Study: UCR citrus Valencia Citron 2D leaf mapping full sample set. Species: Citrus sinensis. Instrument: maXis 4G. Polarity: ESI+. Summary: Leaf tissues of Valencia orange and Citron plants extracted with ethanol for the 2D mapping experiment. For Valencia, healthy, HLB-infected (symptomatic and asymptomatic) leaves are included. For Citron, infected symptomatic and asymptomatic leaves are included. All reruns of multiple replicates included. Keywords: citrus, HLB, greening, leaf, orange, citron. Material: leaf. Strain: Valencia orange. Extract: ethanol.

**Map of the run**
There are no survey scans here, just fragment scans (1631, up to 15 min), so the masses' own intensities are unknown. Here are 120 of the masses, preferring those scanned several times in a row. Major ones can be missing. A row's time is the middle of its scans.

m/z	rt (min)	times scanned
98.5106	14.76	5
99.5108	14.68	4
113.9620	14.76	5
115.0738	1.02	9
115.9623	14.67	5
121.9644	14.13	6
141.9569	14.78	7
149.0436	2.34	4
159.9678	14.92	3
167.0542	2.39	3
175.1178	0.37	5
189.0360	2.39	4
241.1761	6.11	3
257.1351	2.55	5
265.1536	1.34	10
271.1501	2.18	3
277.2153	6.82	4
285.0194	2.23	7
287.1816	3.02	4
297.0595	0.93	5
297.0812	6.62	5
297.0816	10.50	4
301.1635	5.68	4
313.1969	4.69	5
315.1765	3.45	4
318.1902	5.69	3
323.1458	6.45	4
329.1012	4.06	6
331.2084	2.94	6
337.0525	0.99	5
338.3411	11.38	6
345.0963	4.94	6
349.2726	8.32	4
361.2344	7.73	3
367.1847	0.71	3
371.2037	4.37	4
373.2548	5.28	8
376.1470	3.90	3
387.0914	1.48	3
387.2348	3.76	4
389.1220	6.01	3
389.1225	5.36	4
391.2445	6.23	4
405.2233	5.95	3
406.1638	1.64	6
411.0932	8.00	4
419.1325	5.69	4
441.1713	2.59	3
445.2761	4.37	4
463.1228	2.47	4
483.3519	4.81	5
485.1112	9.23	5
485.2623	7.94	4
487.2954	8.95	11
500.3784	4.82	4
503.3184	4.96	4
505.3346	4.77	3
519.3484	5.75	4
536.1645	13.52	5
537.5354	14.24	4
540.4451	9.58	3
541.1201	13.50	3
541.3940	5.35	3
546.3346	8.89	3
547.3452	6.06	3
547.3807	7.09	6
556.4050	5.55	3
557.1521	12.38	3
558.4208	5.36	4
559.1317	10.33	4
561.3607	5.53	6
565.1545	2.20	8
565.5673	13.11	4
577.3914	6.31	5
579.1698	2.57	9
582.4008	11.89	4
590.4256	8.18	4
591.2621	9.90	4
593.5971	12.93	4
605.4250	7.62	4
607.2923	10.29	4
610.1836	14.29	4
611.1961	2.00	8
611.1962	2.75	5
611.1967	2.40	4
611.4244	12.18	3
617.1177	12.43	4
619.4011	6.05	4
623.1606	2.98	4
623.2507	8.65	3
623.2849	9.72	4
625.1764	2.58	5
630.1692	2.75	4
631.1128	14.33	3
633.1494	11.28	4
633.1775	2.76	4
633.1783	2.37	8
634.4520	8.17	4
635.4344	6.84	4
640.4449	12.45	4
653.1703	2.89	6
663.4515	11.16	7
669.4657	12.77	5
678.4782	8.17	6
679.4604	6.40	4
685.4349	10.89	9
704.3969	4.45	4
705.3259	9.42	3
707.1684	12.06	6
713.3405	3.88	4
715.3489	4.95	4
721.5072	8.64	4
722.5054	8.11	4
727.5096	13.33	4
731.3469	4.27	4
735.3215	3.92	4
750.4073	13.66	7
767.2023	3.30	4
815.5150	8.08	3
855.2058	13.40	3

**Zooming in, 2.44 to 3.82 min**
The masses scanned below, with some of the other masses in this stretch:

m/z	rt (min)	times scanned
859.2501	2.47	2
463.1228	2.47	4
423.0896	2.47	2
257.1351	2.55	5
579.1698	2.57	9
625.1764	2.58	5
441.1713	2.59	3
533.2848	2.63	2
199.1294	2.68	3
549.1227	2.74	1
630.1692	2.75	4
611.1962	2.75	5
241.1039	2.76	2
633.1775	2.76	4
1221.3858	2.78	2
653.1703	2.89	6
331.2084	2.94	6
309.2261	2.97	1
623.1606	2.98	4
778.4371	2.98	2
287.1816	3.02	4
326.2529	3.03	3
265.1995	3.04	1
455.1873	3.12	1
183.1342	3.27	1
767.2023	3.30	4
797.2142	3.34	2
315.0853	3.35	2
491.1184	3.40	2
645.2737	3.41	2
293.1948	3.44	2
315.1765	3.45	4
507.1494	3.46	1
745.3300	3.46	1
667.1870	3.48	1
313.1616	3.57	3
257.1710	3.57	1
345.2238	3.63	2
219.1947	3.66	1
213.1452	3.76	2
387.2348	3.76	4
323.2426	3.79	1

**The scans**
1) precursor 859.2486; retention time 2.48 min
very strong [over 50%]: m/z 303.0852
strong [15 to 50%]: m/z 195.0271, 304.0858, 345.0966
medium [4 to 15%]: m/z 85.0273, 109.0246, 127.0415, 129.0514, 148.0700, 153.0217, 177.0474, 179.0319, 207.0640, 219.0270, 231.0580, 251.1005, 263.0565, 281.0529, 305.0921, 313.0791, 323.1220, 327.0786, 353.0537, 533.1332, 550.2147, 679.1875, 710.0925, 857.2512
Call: Best ion formula, uncertain: C37H47O23+. A better scan would help confirm this.
Peaks: 679.1875 = C31H35O17+ (C6H12O6 lost); 533.1332 = C18H29O18+; 345.0966 = C18H17O7+; 303.0852 = C16H15O6+; 263.0565 = C13H11O6+; 219.0270 = C11H7O5+; 207.0640 = C11H11O4+; 195.0271 = C9H7O5+; 179.0319 = C9H7O4+; 85.0273 = C4H5O2+

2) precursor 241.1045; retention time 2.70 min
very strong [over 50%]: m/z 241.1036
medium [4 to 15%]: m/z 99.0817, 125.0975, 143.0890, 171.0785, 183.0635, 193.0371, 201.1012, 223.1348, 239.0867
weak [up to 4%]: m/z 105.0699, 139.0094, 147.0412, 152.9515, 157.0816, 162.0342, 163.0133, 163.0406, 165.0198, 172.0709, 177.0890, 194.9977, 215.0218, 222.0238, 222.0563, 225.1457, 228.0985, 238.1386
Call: Best ion formula, uncertain: C10H18NaO5+. Another ion of the same compound would help confirm this.

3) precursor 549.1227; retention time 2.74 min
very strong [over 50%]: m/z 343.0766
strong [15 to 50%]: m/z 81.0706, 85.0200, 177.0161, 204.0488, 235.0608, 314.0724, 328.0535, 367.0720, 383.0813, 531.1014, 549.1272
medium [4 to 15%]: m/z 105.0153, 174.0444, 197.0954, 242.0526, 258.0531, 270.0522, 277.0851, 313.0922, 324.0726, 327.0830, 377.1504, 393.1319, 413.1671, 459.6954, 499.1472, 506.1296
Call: The ion is C25H25O14+. A better scan would help confirm this.

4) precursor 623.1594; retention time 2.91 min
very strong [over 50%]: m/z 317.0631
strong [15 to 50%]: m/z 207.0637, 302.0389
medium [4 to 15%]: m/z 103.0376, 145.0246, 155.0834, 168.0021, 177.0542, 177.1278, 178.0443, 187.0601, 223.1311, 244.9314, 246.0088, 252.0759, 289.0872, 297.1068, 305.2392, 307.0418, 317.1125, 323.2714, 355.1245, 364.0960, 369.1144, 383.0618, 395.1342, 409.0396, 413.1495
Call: Best ion formula, uncertain: C28H31O16+.
Peaks: 409.0396 = C17H13O12+; 395.1342 = C19H23O9+; 383.0618 = C16H15O11+; 369.1144 = C17H21O9+; 355.1245 = C13H23O11+; 317.0631 = C16H13O7+; 307.0418 = C14H11O8+; 289.0872 = C19H13O3+; 223.1311 = C13H19O3+; 207.0637 = C11H11O4+; 187.0601 = C8H11O5+; 177.1278 = C12H17O+; 177.0542 = C10H9O3+; 103.0376 = C4H7O3+

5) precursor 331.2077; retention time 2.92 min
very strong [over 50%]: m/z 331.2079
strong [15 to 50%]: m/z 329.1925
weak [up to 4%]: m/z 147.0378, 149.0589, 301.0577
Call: The ion is C15H32NaO6+. Another ion of the same compound would help confirm this.

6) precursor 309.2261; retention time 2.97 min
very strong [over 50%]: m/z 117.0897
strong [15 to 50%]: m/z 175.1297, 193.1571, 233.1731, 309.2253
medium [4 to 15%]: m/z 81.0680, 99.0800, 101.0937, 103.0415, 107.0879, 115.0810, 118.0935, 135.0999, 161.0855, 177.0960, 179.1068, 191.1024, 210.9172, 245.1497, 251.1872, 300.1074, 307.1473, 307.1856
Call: [M+H]+ of C15H32O6; best candidate, uncertain: PPG (5), CC(O)COC(C)COC(C)COC(C)COC(C)CO.
Peaks: 309.2253 = C15H33O6+ (precursor); 233.1731 = C12H25O4+ (C3H8O2 lost); 193.1571 = C13H21O+; 135.0999 = C6H15O3+ (C9H18O3 lost); 117.0897 = C6H13O2+ (C9H20O4 lost); 99.0800 = C6H11O+
Chance of each structure for C15H32O6 [M+H]+: PPG (5), CC(O)COC(C)COC(C)COC(C)COC(C)CO 0.52; something else 0.48

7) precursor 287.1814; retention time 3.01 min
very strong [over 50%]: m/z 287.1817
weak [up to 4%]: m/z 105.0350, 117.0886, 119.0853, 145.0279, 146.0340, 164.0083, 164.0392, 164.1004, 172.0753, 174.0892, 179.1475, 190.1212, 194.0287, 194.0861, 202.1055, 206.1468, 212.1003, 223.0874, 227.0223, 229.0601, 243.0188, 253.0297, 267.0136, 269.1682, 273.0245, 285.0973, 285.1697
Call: Best ion formula, uncertain: C13H28NaO5+. Another ion of the same compound would help confirm this.

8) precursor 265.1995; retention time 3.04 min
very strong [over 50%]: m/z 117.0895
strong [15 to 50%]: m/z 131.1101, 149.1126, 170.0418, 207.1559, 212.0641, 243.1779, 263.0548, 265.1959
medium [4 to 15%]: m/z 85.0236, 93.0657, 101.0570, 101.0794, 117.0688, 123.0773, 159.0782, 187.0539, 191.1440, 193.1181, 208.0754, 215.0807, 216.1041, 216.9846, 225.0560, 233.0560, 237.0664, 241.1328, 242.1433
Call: The ion is C13H29O5+. A better scan would help confirm this. Some main peaks are unassigned, so the spectrum may be mixed.

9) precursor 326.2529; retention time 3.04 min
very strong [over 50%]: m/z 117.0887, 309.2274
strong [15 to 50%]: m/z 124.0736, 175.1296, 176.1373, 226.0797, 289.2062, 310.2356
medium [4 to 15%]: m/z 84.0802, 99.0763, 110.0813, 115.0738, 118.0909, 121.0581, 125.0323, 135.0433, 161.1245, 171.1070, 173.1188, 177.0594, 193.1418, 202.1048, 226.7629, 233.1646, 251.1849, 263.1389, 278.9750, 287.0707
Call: Elutes with scan 6, and together they fit one molecule, C15H32O6, as [M+H]+ there and [M+NH4]+ here. Tentatively PPG (5), CC(O)COC(C)COC(C)COC(C)COC(C)CO or a related isomer (C15H32O6, [M+NH4]+). Some main peaks are unassigned, so the spectrum may be mixed.

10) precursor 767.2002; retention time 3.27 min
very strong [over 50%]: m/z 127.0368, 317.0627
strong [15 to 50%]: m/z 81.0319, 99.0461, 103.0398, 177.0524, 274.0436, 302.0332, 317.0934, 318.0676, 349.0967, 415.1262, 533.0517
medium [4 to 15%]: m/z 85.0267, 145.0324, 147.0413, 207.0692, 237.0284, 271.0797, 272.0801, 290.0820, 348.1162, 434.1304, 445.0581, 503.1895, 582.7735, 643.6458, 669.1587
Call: Ion C34H39O20+, likely [M+H]+ of C34H38O20; structure open. A better scan would help confirm this.
Peaks: 669.1587 = C29H33O18+ (C5H6O2 lost); 533.0517 = C23H17O15+; 503.1895 = C26H31O10+; 445.0581 = C17H17O14+; 349.0967 = C10H21O13+; 317.0934 = C24H13O+; 317.0627 = C16H13O7+; 271.0797 = C12H15O7+; 103.0398 = C4H7O3+; 81.0319 = C5H5O+
Chance of each structure for C34H38O20 [M+H]+: COc1cc(-c2oc3cc(O)cc(O)c3c(=O)c2OC2OC(COC(=O)CC(C)(O)CC(=O)O)C(O)C(O)C2OC2OC(C)C(=O)C(O)C2O)ccc1O (in silico) 0.10; something else 0.90

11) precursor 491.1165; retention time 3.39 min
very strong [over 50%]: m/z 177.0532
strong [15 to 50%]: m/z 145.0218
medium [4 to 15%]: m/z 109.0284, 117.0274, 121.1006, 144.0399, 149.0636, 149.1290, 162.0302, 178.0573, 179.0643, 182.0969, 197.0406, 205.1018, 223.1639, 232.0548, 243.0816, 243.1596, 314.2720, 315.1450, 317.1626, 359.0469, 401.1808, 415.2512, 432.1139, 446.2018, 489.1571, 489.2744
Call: Best ion formula, uncertain: C23H23O12+. A better scan would help confirm this.
Peaks: 243.0816 = C18H11O+; 205.1018 = C16H13+; 177.0532 = C10H9O3+; 121.1006 = C9H13+; 109.0284 = C6H5O2+

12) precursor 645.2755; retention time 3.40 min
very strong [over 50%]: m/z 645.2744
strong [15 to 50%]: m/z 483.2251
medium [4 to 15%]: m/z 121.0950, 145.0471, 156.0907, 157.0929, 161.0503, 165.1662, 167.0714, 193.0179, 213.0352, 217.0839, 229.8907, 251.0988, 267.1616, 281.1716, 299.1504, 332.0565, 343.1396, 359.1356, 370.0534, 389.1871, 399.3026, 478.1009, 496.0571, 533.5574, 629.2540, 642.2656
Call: Mass differences fit C6H10O5 to 483.2251. No formula scored well. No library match.

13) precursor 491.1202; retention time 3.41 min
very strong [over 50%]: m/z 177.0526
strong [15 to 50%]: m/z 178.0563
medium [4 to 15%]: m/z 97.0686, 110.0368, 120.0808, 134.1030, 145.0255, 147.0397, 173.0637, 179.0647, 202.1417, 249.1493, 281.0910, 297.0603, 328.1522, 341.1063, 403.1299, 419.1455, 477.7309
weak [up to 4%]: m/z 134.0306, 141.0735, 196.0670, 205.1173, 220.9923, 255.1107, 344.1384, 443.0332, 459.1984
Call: Best ion formula, uncertain: C23H23O12+. Some main peaks are unassigned, so the spectrum may be mixed.

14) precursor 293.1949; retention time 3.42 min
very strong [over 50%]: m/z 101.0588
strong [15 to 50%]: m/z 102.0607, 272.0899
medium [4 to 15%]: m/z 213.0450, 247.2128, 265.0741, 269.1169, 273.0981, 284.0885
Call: Best ion formula, uncertain: C14H29O6+.
Peaks: 101.0588 = C5H9O2+ (C9H20O4 lost)

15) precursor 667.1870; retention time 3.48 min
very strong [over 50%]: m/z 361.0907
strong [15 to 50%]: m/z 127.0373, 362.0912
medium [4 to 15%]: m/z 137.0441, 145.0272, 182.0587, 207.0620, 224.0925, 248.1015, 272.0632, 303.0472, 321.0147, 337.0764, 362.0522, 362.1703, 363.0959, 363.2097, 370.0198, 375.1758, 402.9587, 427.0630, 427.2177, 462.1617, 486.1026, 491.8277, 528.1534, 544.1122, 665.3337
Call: Best ion formula, uncertain: C30H35O17+.
Peaks: 427.0630 = C21H15O10+; 375.1758 = C28H23O+; 361.0907 = C18H17O8+; 337.0764 = C12H17O11+; 303.0472 = C15H11O7+; 145.0272 = C9H5O2+; 137.0441 = C4H9O5+; 127.0373 = C6H7O3+

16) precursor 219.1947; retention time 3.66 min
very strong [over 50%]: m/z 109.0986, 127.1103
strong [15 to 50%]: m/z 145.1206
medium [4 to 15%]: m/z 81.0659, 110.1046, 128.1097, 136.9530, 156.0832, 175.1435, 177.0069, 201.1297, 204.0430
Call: Best ion formula, uncertain: C12H27O3+. The call may need more than this one scan. Some main peaks are unassigned, so the spectrum may be mixed.

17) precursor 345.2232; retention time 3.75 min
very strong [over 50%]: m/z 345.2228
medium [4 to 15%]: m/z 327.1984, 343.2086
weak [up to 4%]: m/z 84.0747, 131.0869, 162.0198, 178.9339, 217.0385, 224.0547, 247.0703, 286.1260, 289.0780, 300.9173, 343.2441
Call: Best ion formula, uncertain: C16H34NaO6+. Another ion of the same compound would help confirm this.

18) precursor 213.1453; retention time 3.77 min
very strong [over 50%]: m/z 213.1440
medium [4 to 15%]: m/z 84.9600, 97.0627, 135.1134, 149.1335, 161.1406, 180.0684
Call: Best ion formula, uncertain: C10H22NaO3+. Another ion of the same compound would help confirm this.

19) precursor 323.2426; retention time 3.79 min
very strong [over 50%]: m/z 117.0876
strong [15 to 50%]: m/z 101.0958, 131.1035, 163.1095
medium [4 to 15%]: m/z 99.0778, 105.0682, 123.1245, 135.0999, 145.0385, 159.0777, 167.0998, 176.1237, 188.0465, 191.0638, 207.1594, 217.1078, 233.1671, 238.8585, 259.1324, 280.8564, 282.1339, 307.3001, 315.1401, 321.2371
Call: Best ion formula, uncertain: C16H35O6+. Another ion of the same compound would help confirm this. Some main peaks are unassigned, so the spectrum may be mixed.

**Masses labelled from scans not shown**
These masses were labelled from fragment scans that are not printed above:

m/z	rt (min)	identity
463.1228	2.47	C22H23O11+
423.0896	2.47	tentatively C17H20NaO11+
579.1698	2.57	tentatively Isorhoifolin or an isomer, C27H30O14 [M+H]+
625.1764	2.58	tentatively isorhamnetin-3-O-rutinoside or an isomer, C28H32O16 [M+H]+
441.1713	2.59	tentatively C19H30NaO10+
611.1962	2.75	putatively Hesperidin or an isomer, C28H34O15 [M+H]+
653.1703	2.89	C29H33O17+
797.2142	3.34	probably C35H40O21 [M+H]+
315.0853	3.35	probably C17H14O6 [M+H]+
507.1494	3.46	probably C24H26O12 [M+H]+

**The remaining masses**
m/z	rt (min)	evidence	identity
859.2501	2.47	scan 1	tentatively C37H47O23+
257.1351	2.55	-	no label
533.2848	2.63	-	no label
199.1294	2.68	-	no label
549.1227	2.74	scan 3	probably C25H25O14+
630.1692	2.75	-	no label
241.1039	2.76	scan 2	tentatively C10H18NaO5+
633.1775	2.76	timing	probably [M+Na]+ of the molecule that gives 611.1962 (putatively Hesperidin or an isomer)
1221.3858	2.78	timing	probably [2M+H]+ of the molecule that gives 611.1962 (putatively Hesperidin or an isomer)
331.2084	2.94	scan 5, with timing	probably [M+Na]+ of the molecule that gives 309.2261 (tentatively PPG (5)), usually a lab contaminant
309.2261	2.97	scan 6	tentatively PPG (5), C15H32O6 [M+H]+, usually a lab contaminant
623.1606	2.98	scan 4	tentatively C28H31O16+
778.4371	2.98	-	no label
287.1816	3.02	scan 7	tentatively C13H28NaO5+
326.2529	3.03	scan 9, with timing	probably [M+NH4]+ of the molecule that gives 309.2261 (tentatively PPG (5)), usually a lab contaminant
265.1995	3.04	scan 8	probably C13H29O5+ (the spectrum may be mixed)
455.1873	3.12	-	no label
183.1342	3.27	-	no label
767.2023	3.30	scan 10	probably C34H38O20 [M+H]+
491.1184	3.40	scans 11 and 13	tentatively C23H23O12+
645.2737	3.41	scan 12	no label
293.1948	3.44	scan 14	tentatively C14H29O6+
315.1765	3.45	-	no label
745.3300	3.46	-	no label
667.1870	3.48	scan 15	tentatively C30H35O17+
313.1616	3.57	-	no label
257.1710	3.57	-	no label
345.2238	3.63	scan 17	tentatively C16H34NaO6+
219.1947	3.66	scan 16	tentatively C12H27O3+ (the spectrum may be mixed)
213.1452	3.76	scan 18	tentatively C10H22NaO3+
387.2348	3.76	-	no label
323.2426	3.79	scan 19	tentatively C16H35O6+ (the spectrum may be mixed)

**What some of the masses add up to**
- At 2.75 min, 3 masses probably come from one molecule, putatively Hesperidin or an isomer (C28H34O15): 611.1962 [M+H]+, 633.1775 [M+Na]+ and 1221.3858 [2M+H]+.
- At 2.97 min, 3 masses probably come from one molecule, tentatively PPG (5) (C15H32O6), usually a lab contaminant: 309.2261 [M+H]+, 331.2084 [M+Na]+ and 326.2529 [M+NH4]+.